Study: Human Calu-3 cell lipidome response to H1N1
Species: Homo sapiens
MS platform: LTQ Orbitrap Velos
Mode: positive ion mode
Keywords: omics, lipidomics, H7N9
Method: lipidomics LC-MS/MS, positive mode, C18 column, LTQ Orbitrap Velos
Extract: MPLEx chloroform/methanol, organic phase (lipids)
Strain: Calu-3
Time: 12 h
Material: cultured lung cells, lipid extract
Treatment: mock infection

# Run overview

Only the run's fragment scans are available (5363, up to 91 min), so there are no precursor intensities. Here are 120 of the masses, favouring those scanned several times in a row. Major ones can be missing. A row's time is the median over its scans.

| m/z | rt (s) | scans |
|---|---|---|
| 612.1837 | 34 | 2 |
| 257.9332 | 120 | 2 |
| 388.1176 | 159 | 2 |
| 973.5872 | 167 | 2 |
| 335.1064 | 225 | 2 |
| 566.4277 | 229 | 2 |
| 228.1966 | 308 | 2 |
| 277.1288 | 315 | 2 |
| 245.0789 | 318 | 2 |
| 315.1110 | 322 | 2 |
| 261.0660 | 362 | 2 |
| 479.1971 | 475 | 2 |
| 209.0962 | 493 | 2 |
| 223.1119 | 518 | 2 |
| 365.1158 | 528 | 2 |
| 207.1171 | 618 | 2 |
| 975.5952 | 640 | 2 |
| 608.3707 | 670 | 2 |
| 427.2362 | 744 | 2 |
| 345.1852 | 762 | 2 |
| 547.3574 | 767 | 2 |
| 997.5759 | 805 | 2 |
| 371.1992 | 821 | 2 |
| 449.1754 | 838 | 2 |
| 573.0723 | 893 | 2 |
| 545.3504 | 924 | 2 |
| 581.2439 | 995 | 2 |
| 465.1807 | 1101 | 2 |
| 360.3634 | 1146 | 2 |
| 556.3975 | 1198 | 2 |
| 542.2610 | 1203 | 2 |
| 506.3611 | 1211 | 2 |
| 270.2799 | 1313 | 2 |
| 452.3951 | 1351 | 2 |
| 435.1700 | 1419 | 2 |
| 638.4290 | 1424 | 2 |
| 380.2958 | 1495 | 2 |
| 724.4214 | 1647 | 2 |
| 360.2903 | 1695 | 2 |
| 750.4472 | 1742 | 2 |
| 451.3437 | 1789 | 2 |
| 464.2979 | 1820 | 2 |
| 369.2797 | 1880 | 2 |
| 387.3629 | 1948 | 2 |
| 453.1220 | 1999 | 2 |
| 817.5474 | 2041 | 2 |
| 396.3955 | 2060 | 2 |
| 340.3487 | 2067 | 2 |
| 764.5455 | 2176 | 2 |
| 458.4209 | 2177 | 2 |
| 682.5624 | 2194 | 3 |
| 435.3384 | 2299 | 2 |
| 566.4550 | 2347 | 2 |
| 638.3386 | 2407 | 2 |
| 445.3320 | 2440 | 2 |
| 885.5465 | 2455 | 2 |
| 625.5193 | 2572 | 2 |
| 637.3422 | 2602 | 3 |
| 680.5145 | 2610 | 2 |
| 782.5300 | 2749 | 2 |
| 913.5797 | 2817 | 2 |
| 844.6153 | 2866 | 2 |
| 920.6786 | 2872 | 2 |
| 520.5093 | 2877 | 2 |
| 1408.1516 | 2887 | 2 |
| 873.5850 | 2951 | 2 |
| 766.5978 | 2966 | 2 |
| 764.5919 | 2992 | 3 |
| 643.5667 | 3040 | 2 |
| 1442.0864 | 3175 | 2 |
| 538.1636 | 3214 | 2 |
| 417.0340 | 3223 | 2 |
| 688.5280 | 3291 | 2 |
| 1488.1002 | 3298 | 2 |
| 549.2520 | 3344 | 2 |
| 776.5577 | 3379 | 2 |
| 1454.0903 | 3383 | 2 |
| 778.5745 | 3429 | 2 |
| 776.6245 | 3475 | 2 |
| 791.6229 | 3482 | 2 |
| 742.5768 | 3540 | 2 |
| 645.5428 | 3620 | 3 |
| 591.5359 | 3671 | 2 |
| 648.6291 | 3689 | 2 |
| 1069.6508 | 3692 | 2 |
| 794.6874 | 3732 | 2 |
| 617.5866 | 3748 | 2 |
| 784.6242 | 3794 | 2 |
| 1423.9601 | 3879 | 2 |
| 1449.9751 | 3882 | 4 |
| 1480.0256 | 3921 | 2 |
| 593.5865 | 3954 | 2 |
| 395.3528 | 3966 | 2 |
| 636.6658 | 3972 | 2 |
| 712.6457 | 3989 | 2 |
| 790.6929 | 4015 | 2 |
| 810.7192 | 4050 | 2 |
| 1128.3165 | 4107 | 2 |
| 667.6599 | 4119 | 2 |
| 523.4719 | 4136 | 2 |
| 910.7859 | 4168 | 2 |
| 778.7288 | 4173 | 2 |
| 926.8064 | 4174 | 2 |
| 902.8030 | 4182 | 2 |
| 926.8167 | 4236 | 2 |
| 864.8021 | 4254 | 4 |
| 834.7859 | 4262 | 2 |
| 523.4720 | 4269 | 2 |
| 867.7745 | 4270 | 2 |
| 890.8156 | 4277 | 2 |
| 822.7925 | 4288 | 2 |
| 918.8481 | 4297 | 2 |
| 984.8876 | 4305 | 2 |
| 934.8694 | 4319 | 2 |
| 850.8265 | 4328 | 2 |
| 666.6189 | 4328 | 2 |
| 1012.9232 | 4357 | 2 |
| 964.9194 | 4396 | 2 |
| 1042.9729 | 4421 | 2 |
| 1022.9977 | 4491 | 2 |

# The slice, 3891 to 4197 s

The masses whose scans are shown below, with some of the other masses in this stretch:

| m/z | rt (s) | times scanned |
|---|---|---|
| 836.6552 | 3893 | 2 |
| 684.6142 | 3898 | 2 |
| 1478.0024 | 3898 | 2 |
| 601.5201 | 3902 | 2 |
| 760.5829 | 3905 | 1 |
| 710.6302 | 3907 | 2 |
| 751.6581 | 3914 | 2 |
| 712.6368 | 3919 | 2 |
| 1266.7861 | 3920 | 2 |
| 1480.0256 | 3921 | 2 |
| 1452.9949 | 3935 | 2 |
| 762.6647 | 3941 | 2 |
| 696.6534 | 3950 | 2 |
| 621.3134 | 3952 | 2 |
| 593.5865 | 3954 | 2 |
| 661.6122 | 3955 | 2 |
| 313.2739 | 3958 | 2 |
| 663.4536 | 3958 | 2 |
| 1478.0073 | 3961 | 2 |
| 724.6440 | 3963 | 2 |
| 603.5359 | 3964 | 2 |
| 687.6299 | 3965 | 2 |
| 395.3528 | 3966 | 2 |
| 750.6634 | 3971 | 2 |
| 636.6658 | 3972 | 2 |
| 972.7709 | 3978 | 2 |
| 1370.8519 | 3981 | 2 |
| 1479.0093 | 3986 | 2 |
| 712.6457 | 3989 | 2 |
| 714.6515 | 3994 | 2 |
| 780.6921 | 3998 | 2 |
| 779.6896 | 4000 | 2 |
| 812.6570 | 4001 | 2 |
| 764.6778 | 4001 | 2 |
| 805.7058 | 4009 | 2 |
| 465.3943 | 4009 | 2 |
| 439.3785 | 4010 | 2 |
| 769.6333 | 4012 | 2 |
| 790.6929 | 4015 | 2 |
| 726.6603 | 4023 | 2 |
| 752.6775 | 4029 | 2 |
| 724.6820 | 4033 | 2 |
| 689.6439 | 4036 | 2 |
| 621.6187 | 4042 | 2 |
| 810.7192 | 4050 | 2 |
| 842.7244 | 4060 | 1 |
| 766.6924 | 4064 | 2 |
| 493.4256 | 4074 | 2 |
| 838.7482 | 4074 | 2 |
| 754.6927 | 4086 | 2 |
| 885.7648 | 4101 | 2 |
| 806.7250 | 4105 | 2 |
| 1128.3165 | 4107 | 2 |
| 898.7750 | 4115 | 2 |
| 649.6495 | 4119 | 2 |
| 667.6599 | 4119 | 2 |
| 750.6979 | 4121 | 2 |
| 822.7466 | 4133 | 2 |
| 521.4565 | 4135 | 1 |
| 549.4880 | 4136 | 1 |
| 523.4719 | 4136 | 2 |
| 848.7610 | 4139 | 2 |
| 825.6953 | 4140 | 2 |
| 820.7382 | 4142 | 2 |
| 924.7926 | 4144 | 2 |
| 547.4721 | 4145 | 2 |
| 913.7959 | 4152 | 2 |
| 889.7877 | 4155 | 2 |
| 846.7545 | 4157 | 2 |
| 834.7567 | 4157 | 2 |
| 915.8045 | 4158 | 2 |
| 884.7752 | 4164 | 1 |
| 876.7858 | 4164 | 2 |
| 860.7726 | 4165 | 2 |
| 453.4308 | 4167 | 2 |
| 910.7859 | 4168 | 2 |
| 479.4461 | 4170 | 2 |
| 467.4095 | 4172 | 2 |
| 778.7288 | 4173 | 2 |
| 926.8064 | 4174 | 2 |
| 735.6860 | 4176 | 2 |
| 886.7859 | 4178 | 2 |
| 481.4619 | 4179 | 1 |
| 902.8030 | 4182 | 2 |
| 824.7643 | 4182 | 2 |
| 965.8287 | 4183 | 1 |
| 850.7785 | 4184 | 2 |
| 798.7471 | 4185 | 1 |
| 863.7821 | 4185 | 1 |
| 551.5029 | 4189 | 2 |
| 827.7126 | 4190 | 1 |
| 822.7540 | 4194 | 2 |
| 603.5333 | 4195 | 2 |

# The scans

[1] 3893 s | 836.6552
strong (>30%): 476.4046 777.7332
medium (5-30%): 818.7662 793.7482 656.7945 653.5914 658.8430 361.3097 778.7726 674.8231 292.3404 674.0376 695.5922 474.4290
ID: Ion formula C49H91NO7P+; adduct and structure open. This scan alone may not settle the call.

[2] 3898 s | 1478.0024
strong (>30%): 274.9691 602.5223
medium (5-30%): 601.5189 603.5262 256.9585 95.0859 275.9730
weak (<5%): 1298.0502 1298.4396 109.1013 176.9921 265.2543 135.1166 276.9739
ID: A weak lead: CL 72:5, C81H148O17P2, [M+Na]+.
Peak formulas, by exact mass: 95.0859 C7H11+ | 256.9585 C3H8NaO8P2+ | 274.9691 C3H10NaO9P2+

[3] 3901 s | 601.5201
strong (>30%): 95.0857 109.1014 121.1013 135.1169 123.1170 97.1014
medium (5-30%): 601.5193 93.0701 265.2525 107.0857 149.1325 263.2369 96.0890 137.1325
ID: Likely formula C39H70O5 ([M+H-H2O]+, ion C39H69O4+).
Peak formulas, by exact mass: 93.0701 C7H9+ | 95.0857 C7H11+ | 97.1014 C7H13+ | 107.0857 C8H11+ | 109.1014 C8H13+ | 121.1013 C9H13+ | 123.1170 C9H15+ | 135.1169 C10H15+ | 137.1325 C10H17+ | 149.1325 C11H17+ | 263.2369 C18H31O+ | 265.2525 C18H33O+ | 601.5193 C39H69O4+ (precursor)

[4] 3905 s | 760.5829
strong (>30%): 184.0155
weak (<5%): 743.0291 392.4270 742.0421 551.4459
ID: Best ion formula, uncertain: C42H83NO8P+. Class: Glycerophospholipids. This scan alone may not settle the call.
Peak formulas, by exact mass: 184.0155 C7H7NO3P+

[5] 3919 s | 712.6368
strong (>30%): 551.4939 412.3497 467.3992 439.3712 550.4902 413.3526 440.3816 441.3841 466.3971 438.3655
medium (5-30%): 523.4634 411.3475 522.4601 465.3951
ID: Best ion formula, uncertain: C43H84NO6+. The selected precursor is its M+2 isotope peak.

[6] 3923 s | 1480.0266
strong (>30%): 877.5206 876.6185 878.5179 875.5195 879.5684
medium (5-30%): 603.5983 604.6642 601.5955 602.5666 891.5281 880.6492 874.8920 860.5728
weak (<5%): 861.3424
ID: Best ion formula, uncertain: C83H149O17P2+. This ion alone may not settle the call. Some main peaks are unassigned, so the spectrum may be mixed.

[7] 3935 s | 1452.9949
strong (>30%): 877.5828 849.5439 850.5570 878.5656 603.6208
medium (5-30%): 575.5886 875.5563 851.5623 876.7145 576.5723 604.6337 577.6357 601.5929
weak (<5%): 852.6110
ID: Best ion formula, uncertain: C79H146NaO17P2+. The selected precursor is its M+1 isotope peak.

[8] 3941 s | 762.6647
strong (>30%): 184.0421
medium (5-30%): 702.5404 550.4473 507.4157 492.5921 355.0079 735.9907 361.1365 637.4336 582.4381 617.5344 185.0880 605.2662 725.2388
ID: Ion formula C47H88NO6+; adduct and structure open. This scan alone may not settle the call.

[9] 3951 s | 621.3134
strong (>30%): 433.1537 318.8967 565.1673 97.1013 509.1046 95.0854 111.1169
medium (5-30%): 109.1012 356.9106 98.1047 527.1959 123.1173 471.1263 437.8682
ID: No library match. Formula: undetermined. Small ions: 123.1173 C9H15+, 111.1169 C8H15+, 109.1012 C8H13+, 97.1013 C7H13+, 95.0854 C7H11+.

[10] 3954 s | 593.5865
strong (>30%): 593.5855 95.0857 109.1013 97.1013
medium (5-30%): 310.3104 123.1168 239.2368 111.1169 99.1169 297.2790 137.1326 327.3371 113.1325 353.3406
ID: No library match. Candidate ion formulas, none certain: C39H77O3+ 0.66. Top candidate: [M+H]+ of C39H76O3. If C39H77O3+: fragments: 353.3406 C23H45O2+, 297.2790 C19H37O2+, 239.2368 C16H31O+, 137.1326 C10H17+, 123.1168 C9H15+, 113.1325 C8H17+, 111.1169 C8H15+, 109.1013 C8H13+, 99.1169 C7H15+, 97.1013 C7H13+, 95.0857 C7H11+.

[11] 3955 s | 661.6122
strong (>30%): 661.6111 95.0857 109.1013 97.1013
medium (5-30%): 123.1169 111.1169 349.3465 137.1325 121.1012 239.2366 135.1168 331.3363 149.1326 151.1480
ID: Best ion formula, uncertain: C43H81O4+.
Peak formulas, by exact mass: 95.0857 C7H11+ | 97.1013 C7H13+ | 109.1013 C8H13+ | 111.1169 C8H15+ | 121.1012 C9H13+ | 123.1169 C9H15+ | 135.1168 C10H15+ | 137.1325 C10H17+ | 149.1326 C11H17+ | 151.1480 C11H19+ | 239.2366 C16H31O+ | 331.3363 C24H43+ | 349.3465 C24H45O+ | 661.6111 C43H81O4+ (precursor)

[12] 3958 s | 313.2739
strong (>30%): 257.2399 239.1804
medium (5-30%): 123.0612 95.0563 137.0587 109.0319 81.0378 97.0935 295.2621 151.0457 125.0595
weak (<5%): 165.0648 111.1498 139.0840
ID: Ion formula C19H37O3+; adduct and structure open. This scan alone may not settle the call.

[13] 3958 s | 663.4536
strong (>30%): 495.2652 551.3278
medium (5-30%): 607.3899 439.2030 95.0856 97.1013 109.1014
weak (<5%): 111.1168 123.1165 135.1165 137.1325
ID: [M+H]+ of C42H63O4P, probably Tris(2,4-di-tert-butylphenyl)phosphate, CC(C)(C)c1ccc(OP(=O)(Oc2ccc(C(C)(C)C)cc2C(C)(C)C)Oc2ccc(C(C)(C)C)cc2C(C)(C)C)c(C(C)(C)C)c1. Class: Organic phosphoric acids and derivatives.
Structure candidates for C42H63O4P [M+H]+, most likely first: 0.78 Tris(2,4-di-tert-butylphenyl)phosphate, CC(C)(C)c1ccc(OP(=O)(Oc2ccc(C(C)(C)C)cc2C(C)(C)C)Oc2ccc(C(C)(C)C)cc2C(C)(C)C)c(C(C)(C)C)c1 | 0.04 tris(3,5-ditert-butylphenyl) phosphate, CC(C)(C)c1cc(OP(=O)(Oc2cc(C(C)(C)C)cc(C(C)(C)C)c2)Oc2cc(C(C)(C)C)cc(C(C)(C)C)c2)cc(C(C)(C)C)c1 | 0.18 not listed
Peak formulas, by exact mass: 95.0856 C7H11+ | 97.1013 C7H13+ | 109.1014 C8H13+ | 111.1168 C8H15+ | 123.1165 C9H15+ | 439.2030 C26H32O4P+ | 495.2652 C30H40O4P+ | 551.3278 C34H48O4P+ | 607.3899 C38H56O4P+ (loss of C4H8)

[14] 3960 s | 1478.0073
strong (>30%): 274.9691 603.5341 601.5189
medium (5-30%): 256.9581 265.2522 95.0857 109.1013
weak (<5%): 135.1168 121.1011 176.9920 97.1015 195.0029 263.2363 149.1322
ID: A weak lead: CL 72:5, C81H148O17P2, [M+Na]+.
Peak formulas, by exact mass: 95.0857 C7H11+ | 109.1013 C8H13+ | 135.1168 C10H15+ | 256.9581 C3H8NaO8P2+ | 265.2522 C18H33O+ | 274.9691 C3H10NaO9P2+

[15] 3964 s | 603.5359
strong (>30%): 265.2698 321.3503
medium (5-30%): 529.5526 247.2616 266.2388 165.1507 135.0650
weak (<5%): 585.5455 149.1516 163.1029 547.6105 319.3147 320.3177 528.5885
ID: Best ion formula, uncertain: C39H71O4+.

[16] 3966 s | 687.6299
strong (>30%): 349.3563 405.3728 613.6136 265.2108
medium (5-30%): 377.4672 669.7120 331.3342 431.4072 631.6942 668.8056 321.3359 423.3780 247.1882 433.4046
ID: Best ion formula, uncertain: C45H83O4+.

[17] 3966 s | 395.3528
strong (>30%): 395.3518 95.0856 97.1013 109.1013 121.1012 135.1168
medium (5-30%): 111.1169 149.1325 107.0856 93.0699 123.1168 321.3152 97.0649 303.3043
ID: A weak lead: MG 22:1, C25H48O4, [M+H-H2O]+.
Peak formulas, by exact mass: 93.0699 C7H9+ | 95.0856 C7H11+ | 97.0649 C6H9O+ | 97.1013 C7H13+ | 107.0856 C8H11+ | 109.1013 C8H13+ | 111.1169 C8H15+ | 121.1012 C9H13+ | 123.1168 C9H15+ | 135.1168 C10H15+ | 149.1325 C11H17+ | 303.3043 C22H39+ (loss of C3H8O3) | 321.3152 C22H41O+ (loss of C3H6O2) | 395.3518 C25H47O3+ (precursor)

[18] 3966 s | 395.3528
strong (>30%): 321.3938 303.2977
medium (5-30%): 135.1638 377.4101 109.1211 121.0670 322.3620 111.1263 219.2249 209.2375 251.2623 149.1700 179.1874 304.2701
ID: Ion formula C25H47O3+; adduct and structure open. This scan alone may not settle the call.

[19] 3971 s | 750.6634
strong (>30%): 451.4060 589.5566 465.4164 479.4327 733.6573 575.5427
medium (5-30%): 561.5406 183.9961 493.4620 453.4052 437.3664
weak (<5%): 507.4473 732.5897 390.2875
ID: Best ion formula, uncertain: C46H88NO6+. This scan alone may not settle the call.
Peak formulas, by exact mass: 493.4620 C32H61O3+ | 575.5427 C38H71O3+ | 589.5566 C39H73O3+ | 733.6573 C46H87NO5+•

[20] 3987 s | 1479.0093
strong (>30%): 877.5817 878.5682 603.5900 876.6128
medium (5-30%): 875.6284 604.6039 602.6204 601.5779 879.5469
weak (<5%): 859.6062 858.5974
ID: Best ion formula, uncertain: C81H148NaO17P2+. The selected precursor is its M+1 isotope peak.

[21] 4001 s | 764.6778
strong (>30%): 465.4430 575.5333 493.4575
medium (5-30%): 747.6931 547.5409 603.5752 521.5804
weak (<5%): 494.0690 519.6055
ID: Best ion formula, uncertain: C47H90NO6+.

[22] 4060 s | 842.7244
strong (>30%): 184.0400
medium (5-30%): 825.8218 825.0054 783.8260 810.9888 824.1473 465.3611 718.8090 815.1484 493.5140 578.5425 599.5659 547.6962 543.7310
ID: Best ion formula, uncertain: C53H96NO6+. Class: Glycerolipids.
Peak formulas, by exact mass: 184.0400 C11H6NO2+

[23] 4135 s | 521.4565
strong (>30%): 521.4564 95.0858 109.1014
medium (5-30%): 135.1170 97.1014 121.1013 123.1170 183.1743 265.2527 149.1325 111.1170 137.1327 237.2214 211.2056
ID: Ion formula C33H61O4+; adduct and structure open. Class: Glycerolipids.
Peak formulas, by exact mass: 95.0858 C7H11+ | 97.1014 C7H13+ | 109.1014 C8H13+ | 111.1170 C8H15+ | 121.1013 C9H13+ | 123.1170 C9H15+ | 135.1170 C10H15+ | 137.1327 C10H17+ | 149.1325 C11H17+ | 183.1743 C12H23O+ | 211.2056 C14H27O+ | 237.2214 C16H29O+ | 265.2527 C18H33O+ | 521.4564 C33H61O4+ (precursor)

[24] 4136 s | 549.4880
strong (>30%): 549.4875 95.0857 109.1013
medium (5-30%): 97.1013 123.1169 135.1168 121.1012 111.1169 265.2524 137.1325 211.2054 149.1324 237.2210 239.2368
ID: Ion formula C35H65O4+; adduct and structure open.
Peak formulas, by exact mass: 95.0857 C7H11+ | 97.1013 C7H13+ | 109.1013 C8H13+ | 111.1169 C8H15+ | 121.1012 C9H13+ | 123.1169 C9H15+ | 135.1168 C10H15+ | 137.1325 C10H17+ | 149.1324 C11H17+ | 211.2054 C14H27O+ | 237.2210 C16H29O+ | 239.2368 C16H31O+ | 265.2524 C18H33O+ | 549.4875 C35H65O4+ (precursor)

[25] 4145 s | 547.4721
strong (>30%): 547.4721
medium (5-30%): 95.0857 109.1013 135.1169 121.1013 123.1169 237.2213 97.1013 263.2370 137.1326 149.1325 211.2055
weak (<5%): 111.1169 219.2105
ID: Likely formula C35H64O5 ([M+H-H2O]+, ion C35H63O4+). Class: Glycerolipids.
Peak formulas, by exact mass: 95.0857 C7H11+ | 97.1013 C7H13+ | 109.1013 C8H13+ | 111.1169 C8H15+ | 121.1013 C9H13+ | 123.1169 C9H15+ | 135.1169 C10H15+ | 137.1326 C10H17+ | 149.1325 C11H17+ | 211.2055 C14H27O+ | 219.2105 C16H27+ | 237.2213 C16H29O+ | 263.2370 C18H31O+ | 547.4721 C35H63O4+ (precursor)

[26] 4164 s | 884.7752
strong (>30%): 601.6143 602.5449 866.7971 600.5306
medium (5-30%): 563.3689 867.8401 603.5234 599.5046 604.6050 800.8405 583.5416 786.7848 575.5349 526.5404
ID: Best ion formula, uncertain: C56H102NO6+. This scan alone may not settle the call.

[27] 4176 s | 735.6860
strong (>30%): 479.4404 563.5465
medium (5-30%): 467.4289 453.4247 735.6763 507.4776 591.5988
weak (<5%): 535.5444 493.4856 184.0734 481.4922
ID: Best ion formula, uncertain: C47H91O5+. Some main peaks are unassigned, so the spectrum may be mixed.

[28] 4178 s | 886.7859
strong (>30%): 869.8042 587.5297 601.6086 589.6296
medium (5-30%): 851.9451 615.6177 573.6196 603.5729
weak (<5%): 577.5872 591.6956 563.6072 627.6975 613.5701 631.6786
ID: Best ion formula, uncertain: C56H104NO6+.

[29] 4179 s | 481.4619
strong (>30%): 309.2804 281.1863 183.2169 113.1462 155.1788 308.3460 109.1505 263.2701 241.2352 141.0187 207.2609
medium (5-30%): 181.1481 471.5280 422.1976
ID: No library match. Formula: undetermined. Small ions: 155.1788 C11H23+, 141.0187 C6H5O4+.

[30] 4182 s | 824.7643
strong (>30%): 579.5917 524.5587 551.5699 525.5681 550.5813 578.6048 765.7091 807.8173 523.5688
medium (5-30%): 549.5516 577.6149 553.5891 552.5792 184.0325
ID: Best ion formula, uncertain: C51H100NO6+. The selected precursor is its M+2 isotope peak.

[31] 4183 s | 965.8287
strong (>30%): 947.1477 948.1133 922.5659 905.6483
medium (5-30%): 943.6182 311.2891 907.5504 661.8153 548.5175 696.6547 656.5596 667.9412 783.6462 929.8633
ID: Best ion formula, uncertain: C61H109N2O6+. This ion alone may not settle the call.

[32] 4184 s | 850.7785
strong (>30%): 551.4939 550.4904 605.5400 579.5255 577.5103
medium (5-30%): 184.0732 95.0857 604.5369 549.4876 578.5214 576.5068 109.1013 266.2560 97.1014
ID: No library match. Formula: undetermined. Small ions: 109.1013 C8H13+, 97.1014 C7H13+, 95.0857 C7H11+.

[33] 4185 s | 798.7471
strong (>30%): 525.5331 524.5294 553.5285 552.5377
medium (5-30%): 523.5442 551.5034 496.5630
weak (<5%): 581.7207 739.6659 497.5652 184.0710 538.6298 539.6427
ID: Best ion formula, uncertain: C49H98NO6+. The selected precursor is its M+2 isotope peak.

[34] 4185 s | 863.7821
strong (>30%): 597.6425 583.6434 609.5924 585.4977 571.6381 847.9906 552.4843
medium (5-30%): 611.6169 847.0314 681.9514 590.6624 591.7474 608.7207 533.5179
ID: Best ion formula, uncertain: C53H103N2O6+. This ion alone may not settle the call.

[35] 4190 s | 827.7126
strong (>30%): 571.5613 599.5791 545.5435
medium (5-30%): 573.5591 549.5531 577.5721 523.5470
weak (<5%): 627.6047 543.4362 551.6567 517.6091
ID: Ion formula C51H96NaO6+; adduct and structure open. This ion alone may not settle the call.

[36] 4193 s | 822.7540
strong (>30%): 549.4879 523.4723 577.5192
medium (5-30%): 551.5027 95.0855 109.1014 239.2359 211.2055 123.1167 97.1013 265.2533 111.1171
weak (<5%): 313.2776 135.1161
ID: Lipid: TG 48:1 (C51H96O6, [M+NH4]+).
Peak formulas, by exact mass: 95.0855 C7H11+ | 97.1013 C7H13+ | 109.1014 C8H13+ | 111.1171 C8H15+ | 123.1167 C9H15+ | 135.1161 C10H15+ | 211.2055 C14H27O+ | 239.2359 C16H31O+ | 265.2533 C18H33O+ | 523.4723 C33H63O4+ | 549.4879 C35H65O4+ | 551.5027 C35H67O4+ | 577.5192 C37H69O4+

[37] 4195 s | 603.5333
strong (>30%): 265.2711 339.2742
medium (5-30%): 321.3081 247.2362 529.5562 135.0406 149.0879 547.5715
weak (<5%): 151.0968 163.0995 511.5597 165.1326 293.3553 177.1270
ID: Ion formula C39H71O4+; adduct and structure open. This scan alone may not settle the call.

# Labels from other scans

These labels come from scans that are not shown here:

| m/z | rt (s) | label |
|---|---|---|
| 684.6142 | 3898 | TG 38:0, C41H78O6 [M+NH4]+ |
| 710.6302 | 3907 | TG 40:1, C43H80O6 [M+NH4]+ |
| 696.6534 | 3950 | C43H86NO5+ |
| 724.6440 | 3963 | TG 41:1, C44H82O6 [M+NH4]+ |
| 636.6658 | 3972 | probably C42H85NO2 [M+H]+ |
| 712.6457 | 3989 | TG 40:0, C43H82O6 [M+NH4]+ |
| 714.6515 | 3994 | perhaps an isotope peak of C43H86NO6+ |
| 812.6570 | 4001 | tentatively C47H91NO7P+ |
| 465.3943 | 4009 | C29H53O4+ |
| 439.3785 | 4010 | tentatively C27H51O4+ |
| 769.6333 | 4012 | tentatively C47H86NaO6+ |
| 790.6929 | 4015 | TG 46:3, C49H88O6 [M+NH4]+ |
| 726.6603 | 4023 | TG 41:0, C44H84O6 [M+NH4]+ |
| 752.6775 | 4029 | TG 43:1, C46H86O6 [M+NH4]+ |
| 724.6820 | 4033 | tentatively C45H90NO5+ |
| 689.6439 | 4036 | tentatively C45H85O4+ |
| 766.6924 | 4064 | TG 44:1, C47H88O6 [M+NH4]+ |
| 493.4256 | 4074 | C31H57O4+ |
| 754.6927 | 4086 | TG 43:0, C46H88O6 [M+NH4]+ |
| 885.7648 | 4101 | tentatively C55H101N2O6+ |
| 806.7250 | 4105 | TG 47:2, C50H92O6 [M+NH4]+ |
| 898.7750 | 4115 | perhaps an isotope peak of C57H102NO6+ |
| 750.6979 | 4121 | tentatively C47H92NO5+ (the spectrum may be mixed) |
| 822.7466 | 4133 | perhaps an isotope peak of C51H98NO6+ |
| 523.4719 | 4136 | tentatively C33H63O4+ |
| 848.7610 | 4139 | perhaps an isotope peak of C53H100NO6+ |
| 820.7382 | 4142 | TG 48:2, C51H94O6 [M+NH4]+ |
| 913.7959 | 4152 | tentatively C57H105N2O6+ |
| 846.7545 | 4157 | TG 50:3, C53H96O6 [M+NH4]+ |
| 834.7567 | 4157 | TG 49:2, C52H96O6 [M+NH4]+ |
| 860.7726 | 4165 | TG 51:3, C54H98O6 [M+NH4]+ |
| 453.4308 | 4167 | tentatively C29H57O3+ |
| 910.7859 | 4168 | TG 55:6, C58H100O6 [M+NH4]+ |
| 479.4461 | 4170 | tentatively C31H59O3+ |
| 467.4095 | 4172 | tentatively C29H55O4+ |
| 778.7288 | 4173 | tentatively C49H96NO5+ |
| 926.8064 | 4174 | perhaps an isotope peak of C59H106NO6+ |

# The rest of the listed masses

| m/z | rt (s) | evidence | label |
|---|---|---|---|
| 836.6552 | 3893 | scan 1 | probably C49H91NO7P+ |
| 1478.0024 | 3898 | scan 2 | tentatively CL 72:5, C81H148O17P2 [M+Na]+ |
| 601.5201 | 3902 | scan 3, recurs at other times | probably C39H70O5 [M+H-H2O]+ (perhaps background, or a peak's tail) |
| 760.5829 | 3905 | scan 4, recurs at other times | tentatively C42H83NO8P+ (perhaps background, or a peak's tail) |
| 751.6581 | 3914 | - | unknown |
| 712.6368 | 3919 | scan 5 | perhaps an isotope peak of C43H84NO6+ |
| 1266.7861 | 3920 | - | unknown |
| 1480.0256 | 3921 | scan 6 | tentatively C83H149O17P2+ (the spectrum may be mixed) |
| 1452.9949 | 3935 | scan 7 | perhaps an isotope peak of C79H146NaO17P2+ |
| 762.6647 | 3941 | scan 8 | probably C47H88NO6+ |
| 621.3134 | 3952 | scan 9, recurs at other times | unknown (perhaps background, or a peak's tail) |
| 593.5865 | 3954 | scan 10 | unknown |
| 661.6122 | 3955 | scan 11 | tentatively C43H81O4+ |
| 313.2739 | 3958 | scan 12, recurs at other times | probably C19H37O3+ (perhaps background, or a peak's tail) |
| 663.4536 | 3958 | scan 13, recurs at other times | likely Tris(2,4-di-tert-butylphenyl)phosphate, C42H63O4P [M+H]+, usually a lab contaminant (perhaps background, or a peak's tail) |
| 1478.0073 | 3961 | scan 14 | tentatively CL 72:5, C81H148O17P2 [M+Na]+ |
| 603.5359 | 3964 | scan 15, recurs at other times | tentatively C39H71O4+ (perhaps background, or a peak's tail) |
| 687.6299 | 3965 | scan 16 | tentatively C45H83O4+ |
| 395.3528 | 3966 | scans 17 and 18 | tentatively MG 22:1, C25H48O4 [M+H-H2O]+ |
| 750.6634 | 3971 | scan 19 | tentatively C46H88NO6+ |
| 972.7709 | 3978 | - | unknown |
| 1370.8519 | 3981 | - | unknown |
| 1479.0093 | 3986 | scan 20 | perhaps an isotope peak of C81H148NaO17P2+ |
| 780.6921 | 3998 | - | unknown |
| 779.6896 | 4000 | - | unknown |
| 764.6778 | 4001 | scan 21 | tentatively C47H90NO6+ |
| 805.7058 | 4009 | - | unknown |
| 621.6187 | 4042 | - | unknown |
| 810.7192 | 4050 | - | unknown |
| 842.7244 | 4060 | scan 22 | tentatively C53H96NO6+ |
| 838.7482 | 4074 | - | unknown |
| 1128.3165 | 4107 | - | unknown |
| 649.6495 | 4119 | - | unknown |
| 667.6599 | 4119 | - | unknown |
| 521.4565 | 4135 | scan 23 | C33H61O4+ |
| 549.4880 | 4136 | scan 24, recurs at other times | C35H65O4+ (perhaps background, or a peak's tail) |
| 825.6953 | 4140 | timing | probably [M+Na]+ of the molecule that gives 820.7382 (TG 48:2) |
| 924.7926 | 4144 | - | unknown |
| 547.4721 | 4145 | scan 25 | probably C35H64O5 [M+H-H2O]+ |
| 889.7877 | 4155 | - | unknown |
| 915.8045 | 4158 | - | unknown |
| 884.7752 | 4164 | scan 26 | tentatively C56H102NO6+ |
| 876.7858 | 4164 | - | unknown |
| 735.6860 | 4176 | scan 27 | tentatively C47H91O5+ (the spectrum may be mixed) |
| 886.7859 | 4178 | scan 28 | tentatively C56H104NO6+ |
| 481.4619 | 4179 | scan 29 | unknown |
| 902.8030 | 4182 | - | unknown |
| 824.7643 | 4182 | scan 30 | perhaps an isotope peak of C51H100NO6+ |
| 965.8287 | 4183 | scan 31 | tentatively C61H109N2O6+ |
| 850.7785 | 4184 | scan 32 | unknown |
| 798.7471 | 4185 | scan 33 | perhaps an isotope peak of C49H98NO6+ |
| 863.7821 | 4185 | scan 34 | tentatively C53H103N2O6+ |
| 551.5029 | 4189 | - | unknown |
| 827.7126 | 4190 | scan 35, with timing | probably [M+Na]+ of the molecule that gives 822.7540 (TG 48:1) |
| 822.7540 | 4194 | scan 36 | TG 48:1, C51H96O6 [M+NH4]+ |
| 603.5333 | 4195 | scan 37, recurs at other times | probably C39H71O4+ (perhaps background, or a peak's tail) |

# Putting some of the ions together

- At 4142 s, 2 masses probably come from one molecule, TG 48:2 (C51H94O6): 820.7382 [M+NH4]+ and 825.6953 [M+Na]+.
- At 4194 s, 2 masses probably come from one molecule, TG 48:1 (C51H96O6): 822.7540 [M+NH4]+ and 827.7126 [M+Na]+.